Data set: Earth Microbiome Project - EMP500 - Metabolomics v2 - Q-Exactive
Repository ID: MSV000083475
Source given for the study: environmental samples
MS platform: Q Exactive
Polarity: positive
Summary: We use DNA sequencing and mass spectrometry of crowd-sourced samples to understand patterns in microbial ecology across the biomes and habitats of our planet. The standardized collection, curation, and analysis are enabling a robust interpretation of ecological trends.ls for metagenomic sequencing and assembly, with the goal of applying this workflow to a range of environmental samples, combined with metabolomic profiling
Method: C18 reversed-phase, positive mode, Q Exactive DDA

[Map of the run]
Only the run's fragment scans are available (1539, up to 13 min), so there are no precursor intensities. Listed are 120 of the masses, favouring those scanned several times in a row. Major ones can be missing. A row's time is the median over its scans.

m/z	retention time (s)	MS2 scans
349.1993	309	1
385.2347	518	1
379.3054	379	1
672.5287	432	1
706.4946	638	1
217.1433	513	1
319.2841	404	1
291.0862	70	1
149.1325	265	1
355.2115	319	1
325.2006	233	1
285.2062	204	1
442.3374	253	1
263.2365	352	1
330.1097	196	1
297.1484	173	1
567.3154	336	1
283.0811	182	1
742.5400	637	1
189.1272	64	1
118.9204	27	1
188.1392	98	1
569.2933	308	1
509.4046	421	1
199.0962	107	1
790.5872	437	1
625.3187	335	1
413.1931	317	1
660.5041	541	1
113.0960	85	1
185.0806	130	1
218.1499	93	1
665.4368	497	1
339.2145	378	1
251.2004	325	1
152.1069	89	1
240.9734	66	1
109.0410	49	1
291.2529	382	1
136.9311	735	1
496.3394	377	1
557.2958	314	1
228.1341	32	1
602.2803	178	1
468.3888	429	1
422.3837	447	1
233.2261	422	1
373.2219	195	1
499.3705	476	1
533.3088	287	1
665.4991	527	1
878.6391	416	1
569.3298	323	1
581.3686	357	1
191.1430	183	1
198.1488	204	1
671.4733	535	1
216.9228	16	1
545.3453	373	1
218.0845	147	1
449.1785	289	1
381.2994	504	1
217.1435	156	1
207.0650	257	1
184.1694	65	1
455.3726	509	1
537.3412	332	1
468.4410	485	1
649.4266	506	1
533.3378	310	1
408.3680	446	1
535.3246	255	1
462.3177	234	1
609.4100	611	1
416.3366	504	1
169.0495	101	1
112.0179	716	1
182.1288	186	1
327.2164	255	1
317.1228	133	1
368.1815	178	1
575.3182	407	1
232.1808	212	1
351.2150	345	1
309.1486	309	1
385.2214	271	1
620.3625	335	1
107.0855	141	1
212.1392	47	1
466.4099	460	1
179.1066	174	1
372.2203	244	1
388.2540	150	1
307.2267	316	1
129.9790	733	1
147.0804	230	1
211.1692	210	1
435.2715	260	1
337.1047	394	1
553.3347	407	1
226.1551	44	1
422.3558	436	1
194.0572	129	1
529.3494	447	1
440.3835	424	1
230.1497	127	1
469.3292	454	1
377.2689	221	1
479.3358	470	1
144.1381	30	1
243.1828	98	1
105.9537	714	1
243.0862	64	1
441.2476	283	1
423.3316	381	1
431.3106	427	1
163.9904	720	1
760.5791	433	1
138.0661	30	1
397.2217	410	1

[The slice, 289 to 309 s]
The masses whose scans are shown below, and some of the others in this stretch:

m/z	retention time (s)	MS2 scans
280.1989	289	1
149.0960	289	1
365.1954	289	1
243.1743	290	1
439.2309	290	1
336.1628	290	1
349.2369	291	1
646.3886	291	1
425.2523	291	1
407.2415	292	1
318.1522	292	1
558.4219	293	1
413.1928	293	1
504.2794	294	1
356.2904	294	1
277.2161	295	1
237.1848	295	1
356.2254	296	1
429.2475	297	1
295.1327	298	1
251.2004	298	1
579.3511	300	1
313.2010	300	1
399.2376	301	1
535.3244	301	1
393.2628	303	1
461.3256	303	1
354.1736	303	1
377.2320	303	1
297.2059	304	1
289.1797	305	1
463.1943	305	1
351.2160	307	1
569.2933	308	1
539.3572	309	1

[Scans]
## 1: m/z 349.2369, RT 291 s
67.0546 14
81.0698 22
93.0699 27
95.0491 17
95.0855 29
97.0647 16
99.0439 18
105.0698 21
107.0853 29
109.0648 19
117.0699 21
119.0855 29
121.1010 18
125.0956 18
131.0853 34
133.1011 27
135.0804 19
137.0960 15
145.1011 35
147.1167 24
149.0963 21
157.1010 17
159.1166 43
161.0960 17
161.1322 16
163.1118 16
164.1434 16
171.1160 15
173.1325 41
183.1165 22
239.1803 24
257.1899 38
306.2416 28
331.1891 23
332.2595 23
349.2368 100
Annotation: The ion is C21H33O4+.
Fragment ions: 67.0546 C5H7+ | 81.0698 C6H9+ | 93.0699 C7H9+ | 95.0491 C6H7O+ | 95.0855 C7H11+ | 97.0647 C6H9O+ | 99.0439 C5H7O2+ | 105.0698 C8H9+ | 107.0853 C8H11+ | 109.0648 C7H9O+ | 117.0699 C9H9+ | 119.0855 C9H11+ | 121.1010 C9H13+ | 125.0956 C8H13O+ | 131.0853 C10H11+ | 133.1011 C10H13+ | 135.0804 C9H11O+ | 137.0960 C9H13O+ | 145.1011 C11H13+ | 147.1167 C11H15+ | 149.0963 C10H13O+ | 157.1010 C12H13+ loss of C9H20O4 | 159.1166 C12H15+ loss of C9H18O4 | 161.0960 C11H13O+ loss of C10H20O3 | 161.1322 C12H17+ loss of C9H16O4 | 163.1118 C11H15O+ loss of C10H18O3 | 171.1160 C13H15+ loss of C8H18O4 | 173.1325 C13H17+ loss of C8H16O4 | 183.1165 C14H15+ | 239.1803 C18H23+ | 257.1899 C18H25O+ loss of C3H8O3 | 349.2368 C21H33O4+ (precursor)

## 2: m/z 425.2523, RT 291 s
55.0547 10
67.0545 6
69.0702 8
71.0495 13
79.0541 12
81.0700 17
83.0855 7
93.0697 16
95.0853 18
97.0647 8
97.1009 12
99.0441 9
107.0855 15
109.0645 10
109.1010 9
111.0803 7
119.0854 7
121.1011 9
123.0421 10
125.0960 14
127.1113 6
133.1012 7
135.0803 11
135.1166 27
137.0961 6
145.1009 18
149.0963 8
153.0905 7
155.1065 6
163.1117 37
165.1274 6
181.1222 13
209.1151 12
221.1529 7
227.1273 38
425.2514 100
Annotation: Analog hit: 2-[5-[2-[2-[5-(2-oxopropyl)oxolan-2-yl]propanoyloxy]butyl]oxolan-2-yl]propanoic acid | CCC(CC1CCC(C(C)C(=O)O)O1)OC(=O)C(C)C1CCC(CC(C)=O)O1 | [M+H-H2O]+ | delta +44.0262 | +C2H4O. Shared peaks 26, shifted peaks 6. Ion formula C23H37O7+. The scaffold is a hypothesis.
Fragment ions: 55.0547 C4H7+ | 67.0545 C5H7+ | 69.0702 C5H9+ | 71.0495 C4H7O+ | 79.0541 C6H7+ | 81.0700 C6H9+ | 93.0697 C7H9+ | 95.0853 C7H11+ | 97.0647 C6H9O+ | 97.1009 C7H13+ | 107.0855 C8H11+ | 109.0645 C7H9O+ | 109.1010 C8H13+ | 111.0803 C7H11O+ | 119.0854 C9H11+ | 121.1011 C9H13+ | 125.0960 C8H13O+ | 135.0803 C9H11O+ | 135.1166 C10H15+ | 137.0961 C9H13O+ | 145.1009 C11H13+ | 149.0963 C10H13O+ | 153.0905 C9H13O2+ | 163.1117 C11H15O+ | 165.1274 C11H17O+ | 181.1222 C11H17O2+ | 227.1273 C12H19O4+ loss of C11H18O3 | 425.2514 C23H37O7+ (precursor)

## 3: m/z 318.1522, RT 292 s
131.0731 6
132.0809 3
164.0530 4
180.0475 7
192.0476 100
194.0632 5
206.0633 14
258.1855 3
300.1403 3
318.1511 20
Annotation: Best ion formula, uncertain: C18H24NO2S+.
Fragment ions: 164.0530 C9H10NS+ loss of C9H14O2 | 180.0475 C9H10NOS+ loss of C9H14O | 192.0476 C10H10NOS+ loss of C8H14O | 194.0632 C10H12NOS+ loss of C8H12O | 206.0633 C11H12NOS+ loss of C7H12O | 318.1511 C18H24NO2S+ (precursor)

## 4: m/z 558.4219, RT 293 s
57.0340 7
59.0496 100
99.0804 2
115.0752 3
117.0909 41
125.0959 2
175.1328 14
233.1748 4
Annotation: C27H56O10, seen as [M+NH4]+; assigned to PPG (9), CC(O)COC(C)COC(C)COC(C)COC(C)COC(C)COC(C)COC(C)COC(C)CO. Likely class: Organooxygen compounds.
Fragment ions: 57.0340 C3H5O+ | 59.0496 C3H7O+ | 117.0909 C6H13O2+ | 175.1328 C9H19O3+ | 233.1748 C12H25O4+
Ranked candidates for C27H56O10 [M+NH4]+: PPG (9), CC(O)COC(C)COC(C)COC(C)COC(C)COC(C)COC(C)COC(C)COC(C)CO 97% | none of these 3%

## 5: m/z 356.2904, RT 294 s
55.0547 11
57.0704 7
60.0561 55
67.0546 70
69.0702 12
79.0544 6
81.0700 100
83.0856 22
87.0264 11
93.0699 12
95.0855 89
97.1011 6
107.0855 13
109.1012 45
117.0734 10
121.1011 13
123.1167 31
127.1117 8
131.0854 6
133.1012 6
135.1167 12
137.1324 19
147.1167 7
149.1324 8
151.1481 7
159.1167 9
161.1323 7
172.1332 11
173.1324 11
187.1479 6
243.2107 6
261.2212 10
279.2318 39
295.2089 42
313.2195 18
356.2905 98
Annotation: Ion C19H38N3O3+, likely [M+H]+ of C19H37N3O3; structure open.
Fragment ions: 55.0547 C4H7+ | 57.0704 C4H9+ | 67.0546 C5H7+ | 69.0702 C5H9+ | 79.0544 C6H7+ | 81.0700 C6H9+ | 83.0856 C6H11+ | 93.0699 C7H9+ | 95.0855 C7H11+ | 97.1011 C7H13+ | 107.0855 C8H11+ | 109.1012 C8H13+ | 121.1011 C9H13+ | 123.1167 C9H15+ | 127.1117 C8H15O+ | 131.0854 C10H11+ | 133.1012 C10H13+ | 135.1167 C10H15+ | 137.1324 C10H17+ | 147.1167 C11H15+ | 149.1324 C11H17+ | 151.1481 C11H19+ | 159.1167 C12H15+ | 161.1323 C12H17+ | 172.1332 C9H18NO2+ loss of C10H20N2O | 173.1324 C13H17+ | 187.1479 C14H19+ | 243.2107 C18H27+ | 261.2212 C18H29O+ | 279.2318 C18H31O2+ loss of CH7N3O | 356.2905 C19H38N3O3+ (precursor)
Ranked candidates for C19H37N3O3 [M+H]+: NC(N)=NCC(=CC(=O)O)CCCCCCCCCCCCCCO 11% | none of these 89%

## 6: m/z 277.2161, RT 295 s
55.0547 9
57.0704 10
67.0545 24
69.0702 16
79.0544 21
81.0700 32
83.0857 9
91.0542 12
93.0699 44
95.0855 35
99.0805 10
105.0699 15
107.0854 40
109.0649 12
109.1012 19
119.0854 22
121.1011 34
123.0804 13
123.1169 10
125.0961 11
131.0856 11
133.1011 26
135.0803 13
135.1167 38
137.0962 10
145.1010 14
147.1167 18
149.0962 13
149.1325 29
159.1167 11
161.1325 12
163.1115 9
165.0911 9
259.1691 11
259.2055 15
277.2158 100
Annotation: The ion is C18H29O2+.
Fragment ions: 55.0547 C4H7+ | 57.0704 C4H9+ | 67.0545 C5H7+ | 69.0702 C5H9+ | 79.0544 C6H7+ loss of C12H22O2 | 81.0700 C6H9+ loss of C12H20O2 | 83.0857 C6H11+ loss of C12H18O2 | 91.0542 C7H7+ loss of C11H22O2 | 93.0699 C7H9+ loss of C11H20O2 | 95.0855 C7H11+ loss of C11H18O2 | 99.0805 C6H11O+ loss of C12H18O | 105.0699 C8H9+ loss of C10H20O2 | 107.0854 C8H11+ loss of C10H18O2 | 109.0649 C7H9O+ loss of C11H20O | 109.1012 C8H13+ loss of C10H16O2 | 119.0854 C9H11+ loss of C9H18O2 | 121.1011 C9H13+ loss of C9H16O2 | 123.0804 C8H11O+ loss of C10H18O | 123.1169 C9H15+ loss of C9H14O2 | 125.0961 C8H13O+ loss of C10H16O | 131.0856 C10H11+ loss of C8H18O2 | 133.1011 C10H13+ loss of C8H16O2 | 135.0803 C9H11O+ loss of C9H18O | 135.1167 C10H15+ loss of C8H14O2 | 137.0962 C9H13O+ loss of C9H16O | 145.1010 C11H13+ loss of C7H16O2 | 147.1167 C11H15+ loss of C7H14O2 | 149.0962 C10H13O+ loss of C8H16O | 149.1325 C11H17+ loss of C7H12O2 | 159.1167 C12H15+ loss of C6H14O2 | 161.1325 C12H17+ loss of C6H12O2 | 163.1115 C11H15O+ loss of C7H14O | 165.0911 C10H13O2+ loss of C8H16 | 259.2055 C18H27O+ loss of H2O | 277.2158 C18H29O2+ (precursor)

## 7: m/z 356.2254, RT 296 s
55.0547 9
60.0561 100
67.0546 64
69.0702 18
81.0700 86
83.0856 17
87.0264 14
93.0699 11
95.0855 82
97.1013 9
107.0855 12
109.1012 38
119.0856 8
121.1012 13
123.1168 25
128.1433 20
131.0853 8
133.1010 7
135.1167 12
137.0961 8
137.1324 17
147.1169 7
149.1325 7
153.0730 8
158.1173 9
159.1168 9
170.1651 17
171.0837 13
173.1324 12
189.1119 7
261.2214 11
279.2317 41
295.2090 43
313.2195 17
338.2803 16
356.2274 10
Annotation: The ion is C19H34NO3S+.
Fragment ions: 55.0547 C4H7+ | 67.0546 C5H7+ | 69.0702 C5H9+ | 81.0700 C6H9+ | 83.0856 C6H11+ | 87.0264 C4H7S+ | 93.0699 C7H9+ | 95.0855 C7H11+ | 97.1013 C7H13+ | 107.0855 C8H11+ | 109.1012 C8H13+ | 119.0856 C9H11+ | 121.1012 C9H13+ | 123.1168 C9H15+ | 128.1433 C8H18N+ | 131.0853 C10H11+ | 133.1010 C10H13+ | 135.1167 C10H15+ | 137.0961 C9H13O+ | 137.1324 C10H17+ | 147.1169 C11H15+ | 149.1325 C11H17+ | 153.0730 C9H13S+ | 158.1173 C8H16NO2+ loss of C11H18OS | 159.1168 C12H15+ | 171.0837 C9H15OS+ loss of C10H19NO2 | 173.1324 C13H17+ | 261.2214 C18H29O+ loss of CH5NO2S | 279.2317 C18H31O2+ loss of CH3NOS | 295.2090 C18H31OS+ loss of CH3NO2 | 313.2195 C18H33O2S+ loss of HNCO | 356.2274 C19H34NO3S+ (precursor)

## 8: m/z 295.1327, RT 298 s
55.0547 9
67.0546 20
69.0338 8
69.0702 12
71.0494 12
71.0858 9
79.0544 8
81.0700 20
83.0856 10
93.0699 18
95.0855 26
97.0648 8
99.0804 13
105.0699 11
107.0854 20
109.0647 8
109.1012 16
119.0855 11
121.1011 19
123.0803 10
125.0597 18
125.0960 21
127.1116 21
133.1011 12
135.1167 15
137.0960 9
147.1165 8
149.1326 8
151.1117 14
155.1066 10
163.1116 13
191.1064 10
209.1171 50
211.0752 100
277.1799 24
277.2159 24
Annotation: Best ion formula, uncertain: C19H19O3+.
Fragment ions: 55.0547 C4H7+ | 67.0546 C5H7+ | 69.0338 C4H5O+ | 69.0702 C5H9+ | 71.0494 C4H7O+ | 71.0858 C5H11+ | 79.0544 C6H7+ | 81.0700 C6H9+ | 83.0856 C6H11+ | 93.0699 C7H9+ | 95.0855 C7H11+ | 97.0648 C6H9O+ loss of C13H10O2 | 99.0804 C6H11O+ loss of C13H8O2 | 105.0699 C8H9+ loss of C11H10O3 | 107.0854 C8H11+ loss of C11H8O3 | 109.0647 C7H9O+ loss of C12H10O2 | 109.1012 C8H13+ loss of C11H6O3 | 119.0855 C9H11+ loss of C10H8O3 | 121.1011 C9H13+ loss of C10H6O3 | 123.0803 C8H11O+ loss of C11H8O2 | 125.0597 C7H9O2+ loss of C12H10O | 125.0960 C8H13O+ loss of C11H6O2 | 133.1011 C10H13+ loss of C9H6O3 | 137.0960 C9H13O+ loss of C10H6O2 | 147.1165 C11H15+ loss of C8H4O3 | 163.1116 C11H15O+ loss of C8H4O2 | 191.1064 C12H15O2+ loss of C7H4O | 211.0752 C14H11O2+ loss of C5H8O

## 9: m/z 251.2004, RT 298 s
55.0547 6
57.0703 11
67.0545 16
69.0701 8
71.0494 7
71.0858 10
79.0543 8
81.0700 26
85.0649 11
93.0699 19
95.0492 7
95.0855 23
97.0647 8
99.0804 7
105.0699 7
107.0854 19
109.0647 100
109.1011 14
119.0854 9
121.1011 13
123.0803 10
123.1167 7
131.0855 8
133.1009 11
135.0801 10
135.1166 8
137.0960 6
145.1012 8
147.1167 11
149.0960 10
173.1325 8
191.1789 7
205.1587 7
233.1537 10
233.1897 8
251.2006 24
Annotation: The ion is C16H27O2+.
Fragment ions: 55.0547 C4H7+ loss of C12H20O2 | 57.0703 C4H9+ loss of C12H18O2 | 67.0545 C5H7+ loss of C11H20O2 | 69.0701 C5H9+ loss of C11H18O2 | 71.0494 C4H7O+ loss of C12H20O | 71.0858 C5H11+ loss of C11H16O2 | 79.0543 C6H7+ loss of C10H20O2 | 81.0700 C6H9+ loss of C10H18O2 | 85.0649 C5H9O+ loss of C11H18O | 93.0699 C7H9+ loss of C9H18O2 | 95.0492 C6H7O+ loss of C10H20O | 95.0855 C7H11+ loss of C9H16O2 | 97.0647 C6H9O+ loss of C10H18O | 99.0804 C6H11O+ loss of C10H16O | 105.0699 C8H9+ loss of C8H18O2 | 107.0854 C8H11+ loss of C8H16O2 | 109.0647 C7H9O+ loss of C9H18O | 109.1011 C8H13+ loss of C8H14O2 | 119.0854 C9H11+ loss of C7H16O2 | 121.1011 C9H13+ loss of C7H14O2 | 123.0803 C8H11O+ loss of C8H16O | 123.1167 C9H15+ loss of C7H12O2 | 131.0855 C10H11+ | 133.1009 C10H13+ loss of C6H14O2 | 135.0801 C9H11O+ loss of C7H16O | 135.1166 C10H15+ loss of C6H12O2 | 137.0960 C9H13O+ loss of C7H14O | 147.1167 C11H15+ loss of C5H12O2 | 149.0960 C10H13O+ loss of C6H14O | 173.1325 C13H17+ | 191.1789 C14H23+ loss of C2H4O2 | 205.1587 C14H21O+ loss of C2H6O | 233.1897 C16H25O+ loss of H2O | 251.2006 C16H27O2+ (precursor)

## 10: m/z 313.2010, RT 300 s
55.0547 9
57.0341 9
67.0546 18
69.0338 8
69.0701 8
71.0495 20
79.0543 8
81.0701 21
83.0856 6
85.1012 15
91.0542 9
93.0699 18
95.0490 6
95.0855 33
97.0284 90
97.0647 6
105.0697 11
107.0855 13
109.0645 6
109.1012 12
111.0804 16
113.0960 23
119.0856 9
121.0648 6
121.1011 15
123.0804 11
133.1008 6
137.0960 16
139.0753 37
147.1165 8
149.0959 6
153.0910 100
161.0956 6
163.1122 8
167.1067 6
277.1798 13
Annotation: The ion is C17H29O5+.
Fragment ions: 55.0547 C4H7+ | 57.0341 C3H5O+ | 67.0546 C5H7+ | 69.0338 C4H5O+ | 69.0701 C5H9+ | 71.0495 C4H7O+ | 79.0543 C6H7+ | 81.0701 C6H9+ | 83.0856 C6H11+ | 85.1012 C6H13+ | 91.0542 C7H7+ | 93.0699 C7H9+ | 95.0490 C6H7O+ | 95.0855 C7H11+ | 97.0284 C5H5O2+ | 97.0647 C6H9O+ | 105.0697 C8H9+ | 107.0855 C8H11+ | 109.0645 C7H9O+ | 109.1012 C8H13+ | 111.0804 C7H11O+ | 113.0960 C7H13O+ | 119.0856 C9H11+ loss of C8H18O5 | 121.0648 C8H9O+ loss of C9H20O4 | 121.1011 C9H13+ loss of C8H16O5 | 123.0804 C8H11O+ loss of C9H18O4 | 133.1008 C10H13+ loss of C7H16O5 | 137.0960 C9H13O+ loss of C8H16O4 | 139.0753 C8H11O2+ loss of C9H18O3 | 147.1165 C11H15+ loss of C6H14O5 | 149.0959 C10H13O+ loss of C7H16O4 | 153.0910 C9H13O2+ loss of C8H16O3 | 161.0956 C11H13O+ | 163.1122 C11H15O+ loss of C6H14O4 | 167.1067 C10H15O2+ loss of C7H14O3 | 277.1798 C17H25O3+ loss of 2 H2O

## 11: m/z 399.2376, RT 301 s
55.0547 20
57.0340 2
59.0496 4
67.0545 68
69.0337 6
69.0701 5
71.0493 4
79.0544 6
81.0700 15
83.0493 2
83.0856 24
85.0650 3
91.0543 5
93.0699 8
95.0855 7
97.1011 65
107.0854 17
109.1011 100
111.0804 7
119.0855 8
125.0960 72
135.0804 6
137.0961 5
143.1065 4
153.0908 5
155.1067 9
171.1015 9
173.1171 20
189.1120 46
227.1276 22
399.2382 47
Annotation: The ion is C21H35O7+.
Fragment ions: 55.0547 C4H7+ | 59.0496 C3H7O+ | 67.0545 C5H7+ | 69.0337 C4H5O+ | 69.0701 C5H9+ | 79.0544 C6H7+ | 81.0700 C6H9+ | 83.0856 C6H11+ | 91.0543 C7H7+ | 93.0699 C7H9+ | 95.0855 C7H11+ | 97.1011 C7H13+ | 107.0854 C8H11+ | 109.1011 C8H13+ | 111.0804 C7H11O+ | 119.0855 C9H11+ | 125.0960 C8H13O+ | 135.0804 C9H11O+ | 137.0961 C9H13O+ | 153.0908 C9H13O2+ | 155.1067 C9H15O2+ | 171.1015 C9H15O3+ | 173.1171 C9H17O3+ | 189.1120 C9H17O4+ | 227.1276 C12H19O4+ loss of C9H16O3 | 399.2382 C21H35O7+ (precursor)

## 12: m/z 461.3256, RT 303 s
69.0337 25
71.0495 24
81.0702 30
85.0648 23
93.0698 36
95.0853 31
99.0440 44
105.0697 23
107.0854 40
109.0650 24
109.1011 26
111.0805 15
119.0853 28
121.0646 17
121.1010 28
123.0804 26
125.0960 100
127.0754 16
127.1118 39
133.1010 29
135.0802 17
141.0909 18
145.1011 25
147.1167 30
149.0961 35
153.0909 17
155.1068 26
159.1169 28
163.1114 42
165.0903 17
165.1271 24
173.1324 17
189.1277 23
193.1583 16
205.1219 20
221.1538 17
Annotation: The ion is C28H45O5+.
Fragment ions: 69.0337 C4H5O+ | 71.0495 C4H7O+ | 81.0702 C6H9+ | 85.0648 C5H9O+ | 93.0698 C7H9+ | 95.0853 C7H11+ | 99.0440 C5H7O2+ | 105.0697 C8H9+ | 107.0854 C8H11+ | 109.0650 C7H9O+ | 109.1011 C8H13+ | 111.0805 C7H11O+ | 119.0853 C9H11+ | 121.0646 C8H9O+ | 121.1010 C9H13+ | 123.0804 C8H11O+ | 125.0960 C8H13O+ | 127.0754 C7H11O2+ | 127.1118 C8H15O+ | 133.1010 C10H13+ | 135.0802 C9H11O+ | 141.0909 C8H13O2+ | 145.1011 C11H13+ | 147.1167 C11H15+ | 149.0961 C10H13O+ | 153.0909 C9H13O2+ | 155.1068 C9H15O2+ | 159.1169 C12H15+ | 163.1114 C11H15O+ | 165.0903 C10H13O2+ | 165.1271 C11H17O+ | 173.1324 C13H17+ | 189.1277 C13H17O+ | 193.1583 C13H21O+ | 205.1219 C13H17O2+ | 221.1538 C14H21O2+

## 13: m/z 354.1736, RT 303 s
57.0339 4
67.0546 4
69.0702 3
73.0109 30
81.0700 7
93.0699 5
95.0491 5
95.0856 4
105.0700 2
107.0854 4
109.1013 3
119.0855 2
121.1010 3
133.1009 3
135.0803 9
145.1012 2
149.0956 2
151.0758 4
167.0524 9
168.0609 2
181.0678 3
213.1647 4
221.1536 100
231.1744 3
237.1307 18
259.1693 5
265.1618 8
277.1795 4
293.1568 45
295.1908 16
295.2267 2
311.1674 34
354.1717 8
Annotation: Best ion formula, uncertain: C18H28NO4S+. Another ion of the same compound would help confirm this.
Fragment ions: 67.0546 C5H7+ | 73.0109 C3H5S+ | 81.0700 C6H9+ | 93.0699 C7H9+ | 95.0491 C6H7O+ | 95.0856 C7H11+ | 107.0854 C8H11+ | 135.0803 C9H11O+ | 167.0524 C9H11OS+ loss of C9H17NO3 | 221.1536 C14H21O2+ loss of C4H7NO2S | 237.1307 C14H21OS+ loss of C4H7NO3 | 259.1693 C17H23O2+ loss of CH5NO2S | 265.1618 C16H25OS+ loss of C2H3NO3 | 293.1568 C17H25O2S+ loss of CH3NO2 | 295.1908 C17H27O4+ loss of CHNS | 311.1674 C17H27O3S+ loss of HNCO | 354.1717 C18H28NO4S+ (precursor)

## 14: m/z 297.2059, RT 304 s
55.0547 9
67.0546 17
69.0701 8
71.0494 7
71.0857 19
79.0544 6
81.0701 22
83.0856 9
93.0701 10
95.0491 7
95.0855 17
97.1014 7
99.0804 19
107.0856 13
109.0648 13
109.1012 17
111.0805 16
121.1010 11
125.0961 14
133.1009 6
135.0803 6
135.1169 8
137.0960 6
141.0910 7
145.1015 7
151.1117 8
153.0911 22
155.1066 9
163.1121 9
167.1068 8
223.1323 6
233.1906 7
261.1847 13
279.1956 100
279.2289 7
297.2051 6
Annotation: Ion C17H29O4+, likely [M+H]+ of C17H28O4; structure open.
Fragment ions: 55.0547 C4H7+ | 67.0546 C5H7+ | 69.0701 C5H9+ | 71.0494 C4H7O+ | 71.0857 C5H11+ | 79.0544 C6H7+ | 81.0701 C6H9+ | 83.0856 C6H11+ | 93.0701 C7H9+ | 95.0491 C6H7O+ | 95.0855 C7H11+ | 97.1014 C7H13+ | 99.0804 C6H11O+ loss of C11H18O3 | 107.0856 C8H11+ loss of C9H18O4 | 109.0648 C7H9O+ loss of C10H20O3 | 109.1012 C8H13+ loss of C9H16O4 | 111.0805 C7H11O+ loss of C10H18O3 | 121.1010 C9H13+ loss of C8H16O4 | 125.0961 C8H13O+ loss of C9H16O3 | 133.1009 C10H13+ loss of C7H16O4 | 135.0803 C9H11O+ loss of C8H18O3 | 135.1169 C10H15+ loss of C7H14O4 | 137.0960 C9H13O+ loss of C8H16O3 | 141.0910 C8H13O2+ loss of C9H16O2 | 145.1015 C11H13+ | 151.1117 C10H15O+ loss of C7H14O3 | 153.0911 C9H13O2+ loss of C8H16O2 | 155.1066 C9H15O2+ loss of C8H14O2 | 163.1121 C11H15O+ loss of C6H14O3 | 167.1068 C10H15O2+ loss of C7H14O2 | 223.1323 C13H19O3+ loss of C4H10O | 233.1906 C16H25O+ loss of CH2O2 + H2O | 261.1847 C17H25O2+ loss of 2 H2O | 279.1956 C17H27O3+ loss of H2O | 297.2051 C17H29O4+ (precursor)

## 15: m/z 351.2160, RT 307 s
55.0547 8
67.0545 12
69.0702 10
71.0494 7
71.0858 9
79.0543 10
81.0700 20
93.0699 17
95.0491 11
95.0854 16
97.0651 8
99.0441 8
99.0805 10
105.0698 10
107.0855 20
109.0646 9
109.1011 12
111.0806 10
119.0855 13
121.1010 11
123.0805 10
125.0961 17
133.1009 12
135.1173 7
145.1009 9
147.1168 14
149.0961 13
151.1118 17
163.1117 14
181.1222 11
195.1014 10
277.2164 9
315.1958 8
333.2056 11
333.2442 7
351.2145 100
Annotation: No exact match. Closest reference: FA 18:3;O2 ([M+H-H2O]+ 293.2111), shifted by +58.0055 (+C2H2O2). 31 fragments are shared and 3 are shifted. Ion formula C20H31O5+. The scaffold is a hypothesis.
Fragment ions: 55.0547 C4H7+ | 67.0545 C5H7+ | 69.0702 C5H9+ | 71.0494 C4H7O+ | 79.0543 C6H7+ | 81.0700 C6H9+ | 93.0699 C7H9+ | 95.0491 C6H7O+ | 95.0854 C7H11+ | 97.0651 C6H9O+ | 105.0698 C8H9+ | 107.0855 C8H11+ | 109.0646 C7H9O+ | 109.1011 C8H13+ | 111.0806 C7H11O+ | 119.0855 C9H11+ | 121.1010 C9H13+ | 123.0805 C8H11O+ | 125.0961 C8H13O+ | 133.1009 C10H13+ | 135.1173 C10H15+ | 145.1009 C11H13+ | 147.1168 C11H15+ | 149.0961 C10H13O+ | 151.1118 C10H15O+ | 163.1117 C11H15O+ loss of C9H16O4 | 181.1222 C11H17O2+ loss of C9H14O3 | 195.1014 C11H15O3+ loss of C9H16O2 | 333.2056 C20H29O4+ loss of H2O | 351.2145 C20H31O5+ (precursor)

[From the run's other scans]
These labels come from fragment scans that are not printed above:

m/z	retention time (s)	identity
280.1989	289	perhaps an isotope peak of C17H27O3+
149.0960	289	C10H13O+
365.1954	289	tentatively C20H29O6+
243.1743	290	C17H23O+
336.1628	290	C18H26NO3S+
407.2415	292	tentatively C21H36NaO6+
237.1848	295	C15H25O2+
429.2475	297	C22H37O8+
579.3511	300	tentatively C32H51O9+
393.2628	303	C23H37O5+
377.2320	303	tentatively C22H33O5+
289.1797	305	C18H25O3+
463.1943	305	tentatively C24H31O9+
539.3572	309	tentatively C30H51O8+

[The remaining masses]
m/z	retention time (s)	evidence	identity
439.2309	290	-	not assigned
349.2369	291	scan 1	C21H33O4+
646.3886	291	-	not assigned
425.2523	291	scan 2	C23H37O7+
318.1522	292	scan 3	tentatively C18H24NO2S+
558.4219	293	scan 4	PPG (9), C27H56O10 [M+NH4]+, usually a lab contaminant
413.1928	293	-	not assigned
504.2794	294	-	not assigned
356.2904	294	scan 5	probably C19H37N3O3 [M+H]+
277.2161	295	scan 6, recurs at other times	C18H29O2+ (perhaps background, or a peak's tail)
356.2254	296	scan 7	C19H34NO3S+
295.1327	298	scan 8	tentatively C19H19O3+
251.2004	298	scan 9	C16H27O2+
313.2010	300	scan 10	C17H29O5+
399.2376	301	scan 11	C21H35O7+
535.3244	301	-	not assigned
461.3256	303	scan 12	C28H45O5+
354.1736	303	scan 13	tentatively C18H28NO4S+
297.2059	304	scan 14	probably C17H28O4 [M+H]+
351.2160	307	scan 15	C20H31O5+
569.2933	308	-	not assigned